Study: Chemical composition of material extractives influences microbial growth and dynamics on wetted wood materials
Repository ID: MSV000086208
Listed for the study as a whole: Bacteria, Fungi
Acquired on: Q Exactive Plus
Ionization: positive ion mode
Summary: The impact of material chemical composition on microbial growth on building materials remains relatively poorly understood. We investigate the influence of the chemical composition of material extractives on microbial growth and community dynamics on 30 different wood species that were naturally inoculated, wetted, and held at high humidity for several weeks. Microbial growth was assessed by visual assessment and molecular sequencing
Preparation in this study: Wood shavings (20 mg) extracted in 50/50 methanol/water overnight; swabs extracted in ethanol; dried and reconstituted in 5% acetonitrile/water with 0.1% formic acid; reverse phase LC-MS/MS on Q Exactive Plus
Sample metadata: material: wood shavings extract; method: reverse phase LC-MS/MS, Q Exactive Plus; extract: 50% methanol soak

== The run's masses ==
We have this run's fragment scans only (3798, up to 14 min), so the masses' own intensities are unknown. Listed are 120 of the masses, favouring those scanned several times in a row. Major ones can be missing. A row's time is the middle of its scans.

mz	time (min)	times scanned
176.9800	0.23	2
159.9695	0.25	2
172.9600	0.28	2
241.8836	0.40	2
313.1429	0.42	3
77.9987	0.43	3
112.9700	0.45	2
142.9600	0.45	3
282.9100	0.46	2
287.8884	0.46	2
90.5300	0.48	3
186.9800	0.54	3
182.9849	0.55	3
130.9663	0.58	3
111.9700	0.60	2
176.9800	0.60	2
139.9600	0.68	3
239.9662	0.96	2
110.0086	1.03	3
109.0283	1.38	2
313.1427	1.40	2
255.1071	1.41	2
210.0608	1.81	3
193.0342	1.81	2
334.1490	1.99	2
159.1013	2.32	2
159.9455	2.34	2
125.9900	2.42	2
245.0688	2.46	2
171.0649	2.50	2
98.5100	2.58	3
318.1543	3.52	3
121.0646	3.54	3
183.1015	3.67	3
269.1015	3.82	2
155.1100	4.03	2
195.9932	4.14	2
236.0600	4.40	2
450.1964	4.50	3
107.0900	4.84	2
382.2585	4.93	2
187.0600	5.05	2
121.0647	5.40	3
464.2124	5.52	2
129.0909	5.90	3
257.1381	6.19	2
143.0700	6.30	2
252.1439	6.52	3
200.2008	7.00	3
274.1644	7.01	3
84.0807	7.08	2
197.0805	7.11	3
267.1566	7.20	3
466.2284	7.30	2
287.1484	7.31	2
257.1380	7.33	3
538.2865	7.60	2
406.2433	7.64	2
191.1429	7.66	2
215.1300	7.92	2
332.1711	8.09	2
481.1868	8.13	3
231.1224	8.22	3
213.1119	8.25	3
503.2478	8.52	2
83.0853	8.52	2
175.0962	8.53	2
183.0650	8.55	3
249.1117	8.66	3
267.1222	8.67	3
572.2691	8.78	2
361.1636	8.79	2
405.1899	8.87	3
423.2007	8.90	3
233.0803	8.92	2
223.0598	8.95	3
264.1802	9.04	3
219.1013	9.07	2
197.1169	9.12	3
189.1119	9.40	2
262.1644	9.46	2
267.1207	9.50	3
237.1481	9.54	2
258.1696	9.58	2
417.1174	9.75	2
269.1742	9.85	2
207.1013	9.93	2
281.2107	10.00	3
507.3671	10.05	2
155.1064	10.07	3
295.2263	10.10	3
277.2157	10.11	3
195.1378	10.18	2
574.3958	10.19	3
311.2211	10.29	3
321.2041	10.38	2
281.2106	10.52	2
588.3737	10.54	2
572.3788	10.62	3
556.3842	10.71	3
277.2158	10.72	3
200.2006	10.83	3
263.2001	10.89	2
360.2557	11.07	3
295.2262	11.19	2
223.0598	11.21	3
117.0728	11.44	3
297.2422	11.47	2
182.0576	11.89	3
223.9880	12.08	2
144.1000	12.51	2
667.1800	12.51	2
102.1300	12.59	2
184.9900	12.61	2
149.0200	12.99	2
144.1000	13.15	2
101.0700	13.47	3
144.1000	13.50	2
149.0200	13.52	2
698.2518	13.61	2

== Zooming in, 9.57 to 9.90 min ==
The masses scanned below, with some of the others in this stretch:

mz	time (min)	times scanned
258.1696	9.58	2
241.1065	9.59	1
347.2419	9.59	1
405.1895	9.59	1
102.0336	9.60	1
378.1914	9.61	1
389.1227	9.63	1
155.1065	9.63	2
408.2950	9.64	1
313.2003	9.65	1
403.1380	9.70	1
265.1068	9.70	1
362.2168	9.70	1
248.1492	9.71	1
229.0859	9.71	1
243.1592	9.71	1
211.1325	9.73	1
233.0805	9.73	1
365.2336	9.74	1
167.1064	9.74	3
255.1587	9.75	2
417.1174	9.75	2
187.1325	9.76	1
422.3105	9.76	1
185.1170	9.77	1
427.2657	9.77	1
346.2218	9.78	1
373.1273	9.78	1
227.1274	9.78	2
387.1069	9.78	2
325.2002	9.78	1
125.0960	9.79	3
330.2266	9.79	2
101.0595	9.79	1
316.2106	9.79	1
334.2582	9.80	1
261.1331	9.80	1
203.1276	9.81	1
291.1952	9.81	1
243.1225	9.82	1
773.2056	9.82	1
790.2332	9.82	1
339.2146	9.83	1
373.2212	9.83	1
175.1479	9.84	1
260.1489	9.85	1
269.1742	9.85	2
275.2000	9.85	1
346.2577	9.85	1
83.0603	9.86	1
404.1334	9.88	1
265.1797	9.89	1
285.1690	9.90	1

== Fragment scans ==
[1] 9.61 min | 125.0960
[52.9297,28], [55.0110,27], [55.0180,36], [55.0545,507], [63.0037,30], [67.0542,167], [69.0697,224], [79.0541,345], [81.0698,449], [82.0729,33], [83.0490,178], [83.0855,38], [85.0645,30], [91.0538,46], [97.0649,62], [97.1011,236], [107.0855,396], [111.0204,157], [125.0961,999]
Composition C8H13O+; not identified further.
Assigned peaks:
55.0180 = C3H3O+ (C5H10 lost)
55.0545 = C4H7+ (C4H6O lost)
67.0542 = C5H7+ (C3H6O lost)
69.0697 = C5H9+ (C3H4O lost)
79.0541 = C6H7+ (C2H6O lost)
81.0698 = C6H9+ (C2H4O lost)
83.0490 = C5H7O+ (C3H6 lost)
83.0855 = C6H11+ (C2H2O lost)
85.0645 = C5H9O+ (C3H4 lost)
91.0538 = C7H7+
97.0649 = C6H9O+ (C2H4 lost)
97.1011 = C7H13+ (CO lost)
107.0855 = C8H11+ (H2O lost)
125.0961 = C8H13O+ (precursor)

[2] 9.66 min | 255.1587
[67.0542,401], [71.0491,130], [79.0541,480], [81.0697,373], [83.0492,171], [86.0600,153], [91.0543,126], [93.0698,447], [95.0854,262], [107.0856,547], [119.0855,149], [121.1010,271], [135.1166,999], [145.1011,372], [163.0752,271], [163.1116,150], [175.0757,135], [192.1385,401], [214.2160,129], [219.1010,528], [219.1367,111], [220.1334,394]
Ion C14H23O4+, likely [M+H]+ of C14H22O4; structure open.
Assigned peaks:
67.0542 = C5H7+
71.0491 = C4H7O+
79.0541 = C6H7+
81.0697 = C6H9+
83.0492 = C5H7O+
91.0543 = C7H7+
93.0698 = C7H9+
95.0854 = C7H11+
107.0856 = C8H11+
119.0855 = C9H11+
121.1010 = C9H13+
135.1166 = C10H15+
145.1011 = C11H13+
163.1116 = C11H15O+ (C3H8O3 lost)
175.0757 = C11H11O2+
219.1367 = C14H19O2+ (2 H2O lost)
Candidates for C14H22O4 [M+H]+, with the chance of each:
dimethyl (2E,10E)-dodeca-2,10-dienedioate, COC(=O)C=CCCCCCCC=CC(=O)OC 0.07
10-acetyloxydeca-2,8-dienyl acetate, CC(=O)OCC=CCCCCC=CCOC(C)=O 0.04
other 0.89

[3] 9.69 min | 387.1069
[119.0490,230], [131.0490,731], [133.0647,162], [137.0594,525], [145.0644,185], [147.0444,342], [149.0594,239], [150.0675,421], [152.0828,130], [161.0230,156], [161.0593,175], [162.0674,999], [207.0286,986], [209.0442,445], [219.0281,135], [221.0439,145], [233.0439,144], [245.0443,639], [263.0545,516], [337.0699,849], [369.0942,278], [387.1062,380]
Composition C20H19O8+; not identified further. Class: Coumarinolignans.
Assigned peaks:
119.0490 = C8H7O+
131.0490 = C9H7O+
133.0647 = C9H9O+
137.0594 = C8H9O2+
145.0644 = C10H9O+
147.0444 = C9H7O2+
149.0594 = C9H9O2+
150.0675 = C9H10O2+•
152.0828 = C9H12O2+•
161.0230 = C9H5O3+
161.0593 = C10H9O2+
162.0674 = C10H10O2+•
207.0286 = C10H7O5+
209.0442 = C10H9O5+
219.0281 = C11H7O5+
221.0439 = C11H9O5+
233.0439 = C12H9O5+
245.0443 = C13H9O5+
263.0545 = C13H11O6+
337.0699 = C19H13O6+
387.1062 = C20H19O8+ (precursor)

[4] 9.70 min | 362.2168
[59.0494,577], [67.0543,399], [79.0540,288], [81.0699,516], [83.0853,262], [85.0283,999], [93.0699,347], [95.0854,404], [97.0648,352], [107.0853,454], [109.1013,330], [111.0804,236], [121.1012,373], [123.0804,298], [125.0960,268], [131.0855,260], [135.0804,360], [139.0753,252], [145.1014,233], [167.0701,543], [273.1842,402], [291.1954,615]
Best ion formula, uncertain: C17H32NO7+. The call may need more than this one scan.
Assigned peaks:
59.0494 = C3H7O+
67.0543 = C5H7+
79.0540 = C6H7+
81.0699 = C6H9+
83.0853 = C6H11+
85.0283 = C4H5O2+
93.0699 = C7H9+
95.0854 = C7H11+
97.0648 = C6H9O+
107.0853 = C8H11+
109.1013 = C8H13+
111.0804 = C7H11O+
121.1012 = C9H13+
123.0804 = C8H11O+
125.0960 = C8H13O+
131.0855 = C10H11+
135.0804 = C9H11O+
139.0753 = C8H11O2+
145.1014 = C11H13+
167.0701 = C9H11O3+

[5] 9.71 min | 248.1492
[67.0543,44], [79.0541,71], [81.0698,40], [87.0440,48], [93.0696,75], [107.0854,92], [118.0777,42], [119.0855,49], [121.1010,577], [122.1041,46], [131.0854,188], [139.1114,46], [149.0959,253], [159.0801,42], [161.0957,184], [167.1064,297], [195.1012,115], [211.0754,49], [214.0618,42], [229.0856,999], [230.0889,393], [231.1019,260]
Composition C11H22NO5+; not identified further. This ion alone may not settle the call. Some main peaks are unassigned, so the spectrum may be mixed.

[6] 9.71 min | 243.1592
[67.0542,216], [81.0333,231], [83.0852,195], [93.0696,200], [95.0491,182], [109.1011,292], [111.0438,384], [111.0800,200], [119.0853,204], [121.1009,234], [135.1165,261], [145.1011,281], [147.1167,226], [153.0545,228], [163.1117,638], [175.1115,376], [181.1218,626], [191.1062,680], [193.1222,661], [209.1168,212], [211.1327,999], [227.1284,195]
Best ion formula, uncertain: C13H23O4+.
Assigned peaks:
67.0542 = C5H7+
81.0333 = C5H5O+
83.0852 = C6H11+
93.0696 = C7H9+
95.0491 = C6H7O+
109.1011 = C8H13+
111.0438 = C6H7O2+
111.0800 = C7H11O+
119.0853 = C9H11+
121.1009 = C9H13+
135.1165 = C10H15+
145.1011 = C11H13+
147.1167 = C11H15+
163.1117 = C11H15O+
175.1115 = C12H15O+
181.1218 = C11H17O2+ (C2H6O2 lost)
191.1062 = C12H15O2+
193.1222 = C12H17O2+
209.1168 = C12H17O3+
211.1327 = C12H19O3+ (CH4O lost)
227.1284 = C12H19O4+ (CH4 lost)

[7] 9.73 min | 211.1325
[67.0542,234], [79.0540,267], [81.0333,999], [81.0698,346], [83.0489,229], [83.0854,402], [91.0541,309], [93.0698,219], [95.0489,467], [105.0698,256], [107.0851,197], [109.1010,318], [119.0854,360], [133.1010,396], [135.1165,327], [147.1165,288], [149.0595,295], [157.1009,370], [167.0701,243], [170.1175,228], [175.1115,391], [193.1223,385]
Composition C12H19O3+; not identified further.
Assigned peaks:
67.0542 = C5H7+
79.0540 = C6H7+
81.0333 = C5H5O+
81.0698 = C6H9+
83.0489 = C5H7O+
83.0854 = C6H11+
91.0541 = C7H7+
93.0698 = C7H9+
95.0489 = C6H7O+
105.0698 = C8H9+
107.0851 = C8H11+
109.1010 = C8H13+
119.0854 = C9H11+ (C3H8O3 lost)
133.1010 = C10H13+ (C2H6O3 lost)
135.1165 = C10H15+ (C2H4O3 lost)
147.1165 = C11H15+ (CH2O2 + H2O lost)
149.0595 = C9H9O2+
157.1009 = C12H13+ (3 H2O lost)
167.0701 = C9H11O3+ (C3H8 lost)
175.1115 = C12H15O+ (2 H2O lost)
193.1223 = C12H17O2+ (H2O lost)

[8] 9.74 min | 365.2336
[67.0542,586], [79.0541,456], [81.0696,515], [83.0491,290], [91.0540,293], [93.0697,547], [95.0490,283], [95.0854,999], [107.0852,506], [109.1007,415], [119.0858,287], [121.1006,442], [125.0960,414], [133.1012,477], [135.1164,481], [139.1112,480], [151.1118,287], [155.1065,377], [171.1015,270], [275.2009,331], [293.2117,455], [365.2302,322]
Formula only (level 4): ion C21H33O5+; adduct uncertain.
Assigned peaks:
67.0542 = C5H7+
79.0541 = C6H7+
81.0696 = C6H9+
83.0491 = C5H7O+
91.0540 = C7H7+
93.0697 = C7H9+
95.0490 = C6H7O+
95.0854 = C7H11+
107.0852 = C8H11+
109.1007 = C8H13+
119.0858 = C9H11+
121.1006 = C9H13+
125.0960 = C8H13O+
133.1012 = C10H13+
135.1164 = C10H15+
139.1112 = C9H15O+
151.1118 = C10H15O+
155.1065 = C9H15O2+
171.1015 = C9H15O3+
275.2009 = C18H27O2+ (C3H6O3 lost)
293.2117 = C18H29O3+ (C3H4O2 lost)
365.2302 = C21H33O5+ (precursor)

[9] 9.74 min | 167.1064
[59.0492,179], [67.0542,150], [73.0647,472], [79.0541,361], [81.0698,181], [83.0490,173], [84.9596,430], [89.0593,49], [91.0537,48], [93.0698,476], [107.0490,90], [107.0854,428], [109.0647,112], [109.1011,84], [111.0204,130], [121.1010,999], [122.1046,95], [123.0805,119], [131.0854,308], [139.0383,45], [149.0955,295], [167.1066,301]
Composition C10H15O2+; not identified further.
Assigned peaks:
59.0492 = C3H7O+
67.0542 = C5H7+
73.0647 = C4H9O+ (C6H6O lost)
79.0541 = C6H7+ (C4H8O2 lost)
81.0698 = C6H9+ (C4H6O2 lost)
83.0490 = C5H7O+ (C5H8O lost)
91.0537 = C7H7+ (C3H8O2 lost)
93.0698 = C7H9+ (C3H6O2 lost)
107.0490 = C7H7O+ (C3H8O lost)
107.0854 = C8H11+ (C2H4O2 lost)
109.0647 = C7H9O+ (C3H6O lost)
109.1011 = C8H13+ (C2H2O2 lost)
121.1010 = C9H13+ (CH2O2 lost)
123.0805 = C8H11O+ (C2H4O lost)
131.0854 = C10H11+ (2 H2O lost)
149.0955 = C10H13O+ (H2O lost)
167.1066 = C10H15O2+ (precursor)

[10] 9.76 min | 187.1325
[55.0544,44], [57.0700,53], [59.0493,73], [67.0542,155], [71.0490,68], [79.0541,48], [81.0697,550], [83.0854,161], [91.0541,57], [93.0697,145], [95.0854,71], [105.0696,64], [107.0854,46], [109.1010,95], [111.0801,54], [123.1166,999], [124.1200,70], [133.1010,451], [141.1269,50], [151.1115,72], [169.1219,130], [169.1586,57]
Ion C10H19O3+, likely [M+H]+ of C10H18O3; structure open.
Assigned peaks:
55.0544 = C4H7+
57.0700 = C4H9+
59.0493 = C3H7O+
67.0542 = C5H7+
71.0490 = C4H7O+
79.0541 = C6H7+
81.0697 = C6H9+
83.0854 = C6H11+
91.0541 = C7H7+
93.0697 = C7H9+
95.0854 = C7H11+ (C3H8O3 lost)
105.0696 = C8H9+
107.0854 = C8H11+
109.1010 = C8H13+ (C2H6O3 lost)
111.0801 = C7H11O+ (C3H8O2 lost)
123.1166 = C9H15+ (CH2O2 + H2O lost)
133.1010 = C10H13+ (3 H2O lost)
141.1269 = C9H17O+ (CH2O2 lost)
151.1115 = C10H15O+ (2 H2O lost)
169.1219 = C10H17O2+ (H2O lost)

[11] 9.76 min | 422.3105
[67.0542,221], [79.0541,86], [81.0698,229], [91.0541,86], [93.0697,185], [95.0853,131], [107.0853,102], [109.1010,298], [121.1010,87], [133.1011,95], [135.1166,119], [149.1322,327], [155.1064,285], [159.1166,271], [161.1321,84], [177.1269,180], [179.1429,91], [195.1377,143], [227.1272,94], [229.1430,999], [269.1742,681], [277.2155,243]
Tentatively the lipid MG 18:1;O3 (C21H40O7, [M+NH4]+).
Assigned peaks:
67.0542 = C5H7+
79.0541 = C6H7+
81.0698 = C6H9+
91.0541 = C7H7+
93.0697 = C7H9+
95.0853 = C7H11+
107.0853 = C8H11+
109.1010 = C8H13+
121.1010 = C9H13+
133.1011 = C10H13+
135.1166 = C10H15+
149.1322 = C11H17+
155.1064 = C9H15O2+
159.1166 = C12H15+
161.1321 = C12H17+
177.1269 = C12H17O+
179.1429 = C12H19O+
195.1377 = C12H19O2+
227.1272 = C12H19O4+
229.1430 = C12H21O4+
277.2155 = C18H29O2+

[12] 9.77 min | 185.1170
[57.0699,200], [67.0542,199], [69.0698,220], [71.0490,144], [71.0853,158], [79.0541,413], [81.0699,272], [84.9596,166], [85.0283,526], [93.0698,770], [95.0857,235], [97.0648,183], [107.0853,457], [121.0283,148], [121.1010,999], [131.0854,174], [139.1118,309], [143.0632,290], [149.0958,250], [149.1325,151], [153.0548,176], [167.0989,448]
Best ion formula, uncertain: C10H17O3+.
Assigned peaks:
57.0699 = C4H9+
67.0542 = C5H7+
69.0698 = C5H9+
71.0490 = C4H7O+
71.0853 = C5H11+
79.0541 = C6H7+
81.0699 = C6H9+
85.0283 = C4H5O2+
93.0698 = C7H9+ (C3H8O3 lost)
95.0857 = C7H11+ (C3H6O3 lost)
97.0648 = C6H9O+ (C4H8O2 lost)
107.0853 = C8H11+ (C2H6O3 lost)
121.1010 = C9H13+ (CH2O2 + H2O lost)
131.0854 = C10H11+ (3 H2O lost)
139.1118 = C9H15O+ (CH2O2 lost)
149.0958 = C10H13O+ (2 H2O lost)

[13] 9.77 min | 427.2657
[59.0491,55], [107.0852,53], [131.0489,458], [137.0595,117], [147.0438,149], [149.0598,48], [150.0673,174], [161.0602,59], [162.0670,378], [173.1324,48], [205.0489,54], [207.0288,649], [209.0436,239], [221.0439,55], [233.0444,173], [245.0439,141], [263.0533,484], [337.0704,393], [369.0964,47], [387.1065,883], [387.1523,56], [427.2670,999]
Appears at about the same time as scan 11, and together they fit one molecule, C21H40O7, as [M+NH4]+ there and [M+Na]+ here. So this ion is probably C21H40NaO7+.

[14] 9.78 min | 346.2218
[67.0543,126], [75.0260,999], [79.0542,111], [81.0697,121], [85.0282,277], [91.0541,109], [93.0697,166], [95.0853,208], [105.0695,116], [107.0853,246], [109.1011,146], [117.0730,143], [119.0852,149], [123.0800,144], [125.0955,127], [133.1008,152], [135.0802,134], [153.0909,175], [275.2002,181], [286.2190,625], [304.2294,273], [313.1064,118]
Best ion formula, uncertain: C17H32NO6+. The call may need more than this one scan.
Assigned peaks:
67.0543 = C5H7+
79.0542 = C6H7+
81.0697 = C6H9+
85.0282 = C4H5O2+
91.0541 = C7H7+
93.0697 = C7H9+
95.0853 = C7H11+
105.0695 = C8H9+
107.0853 = C8H11+
109.1011 = C8H13+
119.0852 = C9H11+
123.0800 = C8H11O+
125.0955 = C8H13O+
133.1008 = C10H13+
135.0802 = C9H11O+
153.0909 = C9H13O2+

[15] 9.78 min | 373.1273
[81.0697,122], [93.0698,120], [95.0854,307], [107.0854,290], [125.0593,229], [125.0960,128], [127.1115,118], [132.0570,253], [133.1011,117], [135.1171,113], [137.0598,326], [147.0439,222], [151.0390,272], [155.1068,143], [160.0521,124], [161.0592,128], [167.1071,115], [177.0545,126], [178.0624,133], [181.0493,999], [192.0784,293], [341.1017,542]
Ion C20H21O7+; neutral C20H20O7, RDBE 11; structure open.
Assigned peaks:
81.0697 = C6H9+
93.0698 = C7H9+
95.0854 = C7H11+
107.0854 = C8H11+
125.0593 = C7H9O2+
125.0960 = C8H13O+
127.1115 = C8H15O+
132.0570 = C9H8O+•
133.1011 = C10H13+
135.1171 = C10H15+
137.0598 = C8H9O2+
147.0439 = C9H7O2+
151.0390 = C8H7O3+
155.1068 = C9H15O2+
160.0521 = C10H8O2+•
161.0592 = C10H9O2+
167.1071 = C10H15O2+
177.0545 = C10H9O3+
178.0624 = C10H10O3+•
181.0493 = C9H9O4+
192.0784 = C11H12O3+•
341.1017 = C19H17O6+ (CH4O lost)

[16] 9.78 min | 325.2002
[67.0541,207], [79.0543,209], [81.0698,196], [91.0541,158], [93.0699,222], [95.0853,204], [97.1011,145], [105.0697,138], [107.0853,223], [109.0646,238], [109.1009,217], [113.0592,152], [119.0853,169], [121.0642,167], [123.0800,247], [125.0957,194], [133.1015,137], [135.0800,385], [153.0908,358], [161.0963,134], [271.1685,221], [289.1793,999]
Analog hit: FA 18:2;O3 | [M+H-H2O]+ | delta +13.9793 | +O -H2. Ion formula C18H29O5+. The formula is firmer than the structure.
Assigned peaks:
67.0541 = C5H7+
79.0543 = C6H7+
81.0698 = C6H9+
91.0541 = C7H7+
93.0699 = C7H9+
95.0853 = C7H11+
97.1011 = C7H13+
105.0697 = C8H9+
107.0853 = C8H11+
109.0646 = C7H9O+
109.1009 = C8H13+
119.0853 = C9H11+
121.0642 = C8H9O+
123.0800 = C8H11O+
125.0957 = C8H13O+
133.1015 = C10H13+
135.0800 = C9H11O+
161.0963 = C11H13O+
271.1685 = C18H23O2+ (3 H2O lost)
289.1793 = C18H25O3+ (2 H2O lost)

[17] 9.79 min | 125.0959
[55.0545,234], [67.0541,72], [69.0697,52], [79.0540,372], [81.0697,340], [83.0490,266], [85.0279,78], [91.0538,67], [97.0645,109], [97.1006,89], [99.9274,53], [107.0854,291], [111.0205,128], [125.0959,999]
Composition C8H13O+; not identified further.
Assigned peaks:
55.0545 = C4H7+ (C4H6O lost)
67.0541 = C5H7+ (C3H6O lost)
69.0697 = C5H9+ (C3H4O lost)
79.0540 = C6H7+ (C2H6O lost)
81.0697 = C6H9+ (C2H4O lost)
83.0490 = C5H7O+ (C3H6 lost)
91.0538 = C7H7+
97.0645 = C6H9O+ (C2H4 lost)
97.1006 = C7H13+ (CO lost)
107.0854 = C8H11+ (H2O lost)
125.0959 = C8H13O+ (precursor)

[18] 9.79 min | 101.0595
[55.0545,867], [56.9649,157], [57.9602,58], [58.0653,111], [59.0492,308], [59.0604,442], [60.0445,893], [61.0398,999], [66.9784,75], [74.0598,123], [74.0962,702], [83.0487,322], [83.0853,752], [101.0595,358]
Best ion formula, uncertain: C5H9O2+. The call may need more than this one scan. Some main peaks are unassigned, so the spectrum may be mixed.

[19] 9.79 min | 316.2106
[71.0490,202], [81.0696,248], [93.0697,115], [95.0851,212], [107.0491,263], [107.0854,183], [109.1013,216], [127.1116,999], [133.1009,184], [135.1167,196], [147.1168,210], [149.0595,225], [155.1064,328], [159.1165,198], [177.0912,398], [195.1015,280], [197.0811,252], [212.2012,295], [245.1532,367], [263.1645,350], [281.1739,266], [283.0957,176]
Best ion formula, uncertain: C16H30NO5+.
Assigned peaks:
71.0490 = C4H7O+
81.0696 = C6H9+
93.0697 = C7H9+
95.0851 = C7H11+
107.0491 = C7H7O+
107.0854 = C8H11+
109.1013 = C8H13+
127.1116 = C8H15O+
133.1009 = C10H13+
135.1167 = C10H15+
147.1168 = C11H15+
149.0595 = C9H9O2+
155.1064 = C9H15O2+
159.1165 = C12H15+
212.2012 = C13H26NO+
245.1532 = C16H21O2+
263.1645 = C16H23O3+ (2 H2O + NH3 lost)
281.1739 = C16H25O4+ (H2O + NH3 lost)

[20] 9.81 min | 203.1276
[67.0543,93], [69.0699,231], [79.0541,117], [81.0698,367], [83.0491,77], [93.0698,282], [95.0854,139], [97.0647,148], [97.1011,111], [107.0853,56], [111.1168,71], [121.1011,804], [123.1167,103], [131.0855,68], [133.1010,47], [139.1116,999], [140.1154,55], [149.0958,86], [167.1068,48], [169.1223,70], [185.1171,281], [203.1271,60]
Level 2: Sebacic acid | C10H18O4 | [M+H]+ | O=C(O)CCCCCCCCC(=O)O Lipid shorthand: FA 10:1;O2.
Assigned peaks:
67.0543 = C5H7+
69.0699 = C5H9+
79.0541 = C6H7+
81.0698 = C6H9+
83.0491 = C5H7O+
93.0698 = C7H9+
95.0854 = C7H11+
97.0647 = C6H9O+
97.1011 = C7H13+
107.0853 = C8H11+
111.1168 = C8H15+ (C2H4O4 lost)
121.1011 = C9H13+
131.0855 = C10H11+
139.1116 = C9H15O+ (CH2O2 + H2O lost)
149.0958 = C10H13O+ (3 H2O lost)
203.1271 = C10H19O4+ (precursor)

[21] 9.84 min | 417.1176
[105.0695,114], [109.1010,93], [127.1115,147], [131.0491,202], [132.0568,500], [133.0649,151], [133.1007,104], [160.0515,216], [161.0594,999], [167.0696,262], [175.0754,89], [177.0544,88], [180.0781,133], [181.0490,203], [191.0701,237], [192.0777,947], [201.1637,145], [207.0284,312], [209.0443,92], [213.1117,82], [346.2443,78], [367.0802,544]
Tentatively Cleomiscosin C, COc1cc(C2Oc3c(OC)cc4ccc(=O)oc4c3OC2CO)cc(OC)c1O or a related isomer (C21H20O9, [M+H]+). Class: Coumarinolignans.
Assigned peaks:
105.0695 = C8H9+
109.1010 = C8H13+
131.0491 = C9H7O+
132.0568 = C9H8O+•
133.0649 = C9H9O+
133.1007 = C10H13+
160.0515 = C10H8O2+•
161.0594 = C10H9O2+
167.0696 = C9H11O3+
175.0754 = C11H11O2+
177.0544 = C10H9O3+
180.0781 = C10H12O3+•
181.0490 = C9H9O4+
191.0701 = C11H11O3+
192.0777 = C11H12O3+•
207.0284 = C10H7O5+
209.0443 = C10H9O5+
367.0802 = C20H15O7+
Candidates for C21H20O9 [M+H]+, with the chance of each:
Cleomiscosin C, COc1cc(C2Oc3c(OC)cc4ccc(=O)oc4c3OC2CO)cc(OC)c1O 0.23
Clemiscosin D, COc1cc(C2Oc3c(c(OC)cc4ccc(=O)oc34)OC2CO)cc(OC)c1O 0.10
Aleuritin, COc1cc(C2Oc3c(OC)cc4oc(=O)ccc4c3OC2CO)cc(OC)c1O 0.04
other 0.63

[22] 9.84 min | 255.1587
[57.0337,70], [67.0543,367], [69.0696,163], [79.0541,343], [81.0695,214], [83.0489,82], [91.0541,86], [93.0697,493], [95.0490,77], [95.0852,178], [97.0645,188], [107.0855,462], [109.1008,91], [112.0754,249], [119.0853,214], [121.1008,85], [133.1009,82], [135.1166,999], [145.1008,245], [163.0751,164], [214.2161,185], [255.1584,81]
Composition C14H23O4+; not identified further.
Assigned peaks:
57.0337 = C3H5O+
67.0543 = C5H7+
69.0696 = C5H9+
79.0541 = C6H7+
81.0695 = C6H9+
83.0489 = C5H7O+
91.0541 = C7H7+
93.0697 = C7H9+
95.0490 = C6H7O+
95.0852 = C7H11+
97.0645 = C6H9O+
107.0855 = C8H11+
109.1008 = C8H13+
119.0853 = C9H11+
121.1008 = C9H13+
133.1009 = C10H13+
135.1166 = C10H15+
145.1008 = C11H13+
255.1584 = C14H23O4+ (precursor)

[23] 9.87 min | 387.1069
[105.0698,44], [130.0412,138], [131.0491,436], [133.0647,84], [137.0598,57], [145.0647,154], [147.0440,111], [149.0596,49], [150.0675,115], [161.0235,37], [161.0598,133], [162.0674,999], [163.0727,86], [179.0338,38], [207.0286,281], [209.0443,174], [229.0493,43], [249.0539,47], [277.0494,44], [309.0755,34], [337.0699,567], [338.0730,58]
Neutral formula C20H18O8 ([M+H]+); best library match Cleomiscosin A, SMILES COc1cc(C2Oc3c(OC)cc4ccc(=O)oc4c3OC2CO)ccc1O. Compound class: Lignans, neolignans and related compounds / Coumarinolignans.
Assigned peaks:
105.0698 = C8H9+
130.0412 = C9H6O+•
131.0491 = C9H7O+
133.0647 = C9H9O+
137.0598 = C8H9O2+
145.0647 = C10H9O+
147.0440 = C9H7O2+
149.0596 = C9H9O2+
150.0675 = C9H10O2+•
161.0235 = C9H5O3+
161.0598 = C10H9O2+
162.0674 = C10H10O2+•
179.0338 = C9H7O4+
207.0286 = C10H7O5+
209.0443 = C10H9O5+
229.0493 = C13H9O4+
249.0539 = C16H9O3+
277.0494 = C17H9O4+
309.0755 = C18H13O5+ (C2H6O3 lost)
337.0699 = C19H13O6+

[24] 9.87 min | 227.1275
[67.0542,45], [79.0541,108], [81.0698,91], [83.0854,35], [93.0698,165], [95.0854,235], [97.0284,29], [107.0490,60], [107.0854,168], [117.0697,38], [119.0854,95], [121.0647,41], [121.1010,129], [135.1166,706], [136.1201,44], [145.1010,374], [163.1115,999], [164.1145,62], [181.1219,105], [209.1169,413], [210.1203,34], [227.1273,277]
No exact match. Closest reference: Dodecanedioic acid, O=C(O)CCCCCCCCCCC(=O)O ([M+H]+ 231.1591), shifted by -4.0313 (-H4). Ion C12H19O4+, neutral C12H18O4. The scaffold is a hypothesis.
Assigned peaks:
67.0542 = C5H7+
79.0541 = C6H7+
81.0698 = C6H9+
83.0854 = C6H11+
93.0698 = C7H9+
95.0854 = C7H11+
97.0284 = C5H5O2+
107.0490 = C7H7O+
107.0854 = C8H11+
117.0697 = C9H9+
119.0854 = C9H11+
121.0647 = C8H9O+
121.1010 = C9H13+
135.1166 = C10H15+ (C2H4O4 lost)
145.1010 = C11H13+
163.1115 = C11H15O+ (CH2O2 + H2O lost)
181.1219 = C11H17O2+ (CH2O2 lost)
209.1169 = C12H17O3+ (H2O lost)
227.1273 = C12H19O4+ (precursor)

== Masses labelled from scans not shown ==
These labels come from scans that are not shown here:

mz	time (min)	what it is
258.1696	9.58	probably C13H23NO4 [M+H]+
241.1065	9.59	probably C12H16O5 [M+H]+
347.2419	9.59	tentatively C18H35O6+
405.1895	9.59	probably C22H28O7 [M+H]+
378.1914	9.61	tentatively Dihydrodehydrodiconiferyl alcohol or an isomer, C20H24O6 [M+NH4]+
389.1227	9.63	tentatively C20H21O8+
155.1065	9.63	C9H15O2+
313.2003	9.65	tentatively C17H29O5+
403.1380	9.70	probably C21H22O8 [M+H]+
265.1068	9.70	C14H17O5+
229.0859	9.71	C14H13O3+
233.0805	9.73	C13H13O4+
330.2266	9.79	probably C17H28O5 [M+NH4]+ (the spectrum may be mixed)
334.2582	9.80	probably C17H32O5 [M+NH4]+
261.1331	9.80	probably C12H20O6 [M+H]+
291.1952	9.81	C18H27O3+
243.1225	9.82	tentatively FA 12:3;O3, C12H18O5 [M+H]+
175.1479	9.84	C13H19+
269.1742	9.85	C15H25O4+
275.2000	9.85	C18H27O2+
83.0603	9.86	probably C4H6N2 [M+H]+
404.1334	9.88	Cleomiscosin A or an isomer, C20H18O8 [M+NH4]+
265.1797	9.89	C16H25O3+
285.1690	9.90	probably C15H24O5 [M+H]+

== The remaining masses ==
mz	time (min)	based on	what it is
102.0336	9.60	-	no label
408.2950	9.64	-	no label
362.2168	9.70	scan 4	tentatively C17H32NO7+
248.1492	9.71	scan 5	probably C11H22NO5+ (the spectrum may be mixed)
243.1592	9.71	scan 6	tentatively C13H23O4+
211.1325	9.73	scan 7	C12H19O3+
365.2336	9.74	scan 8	C21H33O5+
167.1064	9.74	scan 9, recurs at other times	C10H15O2+ (perhaps background, or a peak's tail)
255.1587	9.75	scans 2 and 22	probably C14H22O4 [M+H]+
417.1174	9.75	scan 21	tentatively Cleomiscosin C or an isomer, C21H20O9 [M+H]+
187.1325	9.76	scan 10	probably C10H18O3 [M+H]+
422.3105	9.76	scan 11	tentatively MG 18:1;O3, C21H40O7 [M+NH4]+
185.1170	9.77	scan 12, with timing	probably [M+H-H2O]+ of the molecule that gives 203.1276 (putatively Sebacic acid)
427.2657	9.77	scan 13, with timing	probably [M+Na]+ of the molecule that gives 422.3105 (tentatively MG 18:1;O3)
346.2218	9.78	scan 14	tentatively C17H32NO6+
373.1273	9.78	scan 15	C20H21O7+
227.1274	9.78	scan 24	probably C12H18O4 [M+H]+
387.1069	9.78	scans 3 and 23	putatively Cleomiscosin A, C20H18O8 [M+H]+
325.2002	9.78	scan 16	C18H29O5+
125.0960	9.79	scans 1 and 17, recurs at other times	C8H13O+ (perhaps background, or a peak's tail)
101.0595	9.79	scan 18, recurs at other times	tentatively C5H9O2+ (the spectrum may be mixed) (perhaps background, or a peak's tail)
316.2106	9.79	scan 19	tentatively C16H30NO5+
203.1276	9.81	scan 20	putatively Sebacic acid, C10H18O4 [M+H]+
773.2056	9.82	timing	probably [2M+H]+ of the molecule that gives 387.1069 (putatively Cleomiscosin A)
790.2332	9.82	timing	probably [2M+NH4]+ of the molecule that gives 387.1069 (putatively Cleomiscosin A)
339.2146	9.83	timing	probably [M+Na]+ of the molecule that gives 334.2582 (C17H32O5)
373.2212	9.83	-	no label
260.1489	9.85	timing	probably [M+NH4]+ of the molecule that gives 243.1225 (tentatively FA 12:3;O3)
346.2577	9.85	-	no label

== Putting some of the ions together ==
- At 9.76 min, 2 masses probably come from one molecule, tentatively MG 18:1;O3 (C21H40O7): 422.3105 [M+NH4]+ and 427.2657 [M+Na]+.
- At 9.78 min, 3 masses probably come from one molecule, putatively Cleomiscosin A (C20H18O8): 387.1069 [M+H]+, 773.2056 [2M+H]+ and 790.2332 [2M+NH4]+.
- At 9.80 min, 2 masses probably come from one molecule, C17H32O5: 334.2582 [M+NH4]+ and 339.2146 [M+Na]+.
- At 9.81 min, 2 masses probably come from one molecule, putatively Sebacic acid (C10H18O4): 203.1276 [M+H]+ and 185.1170 [M+H-H2O]+.
- At 9.82 min, 2 masses probably come from one molecule, tentatively FA 12:3;O3 (C12H18O5): 243.1225 [M+H]+ and 260.1489 [M+NH4]+.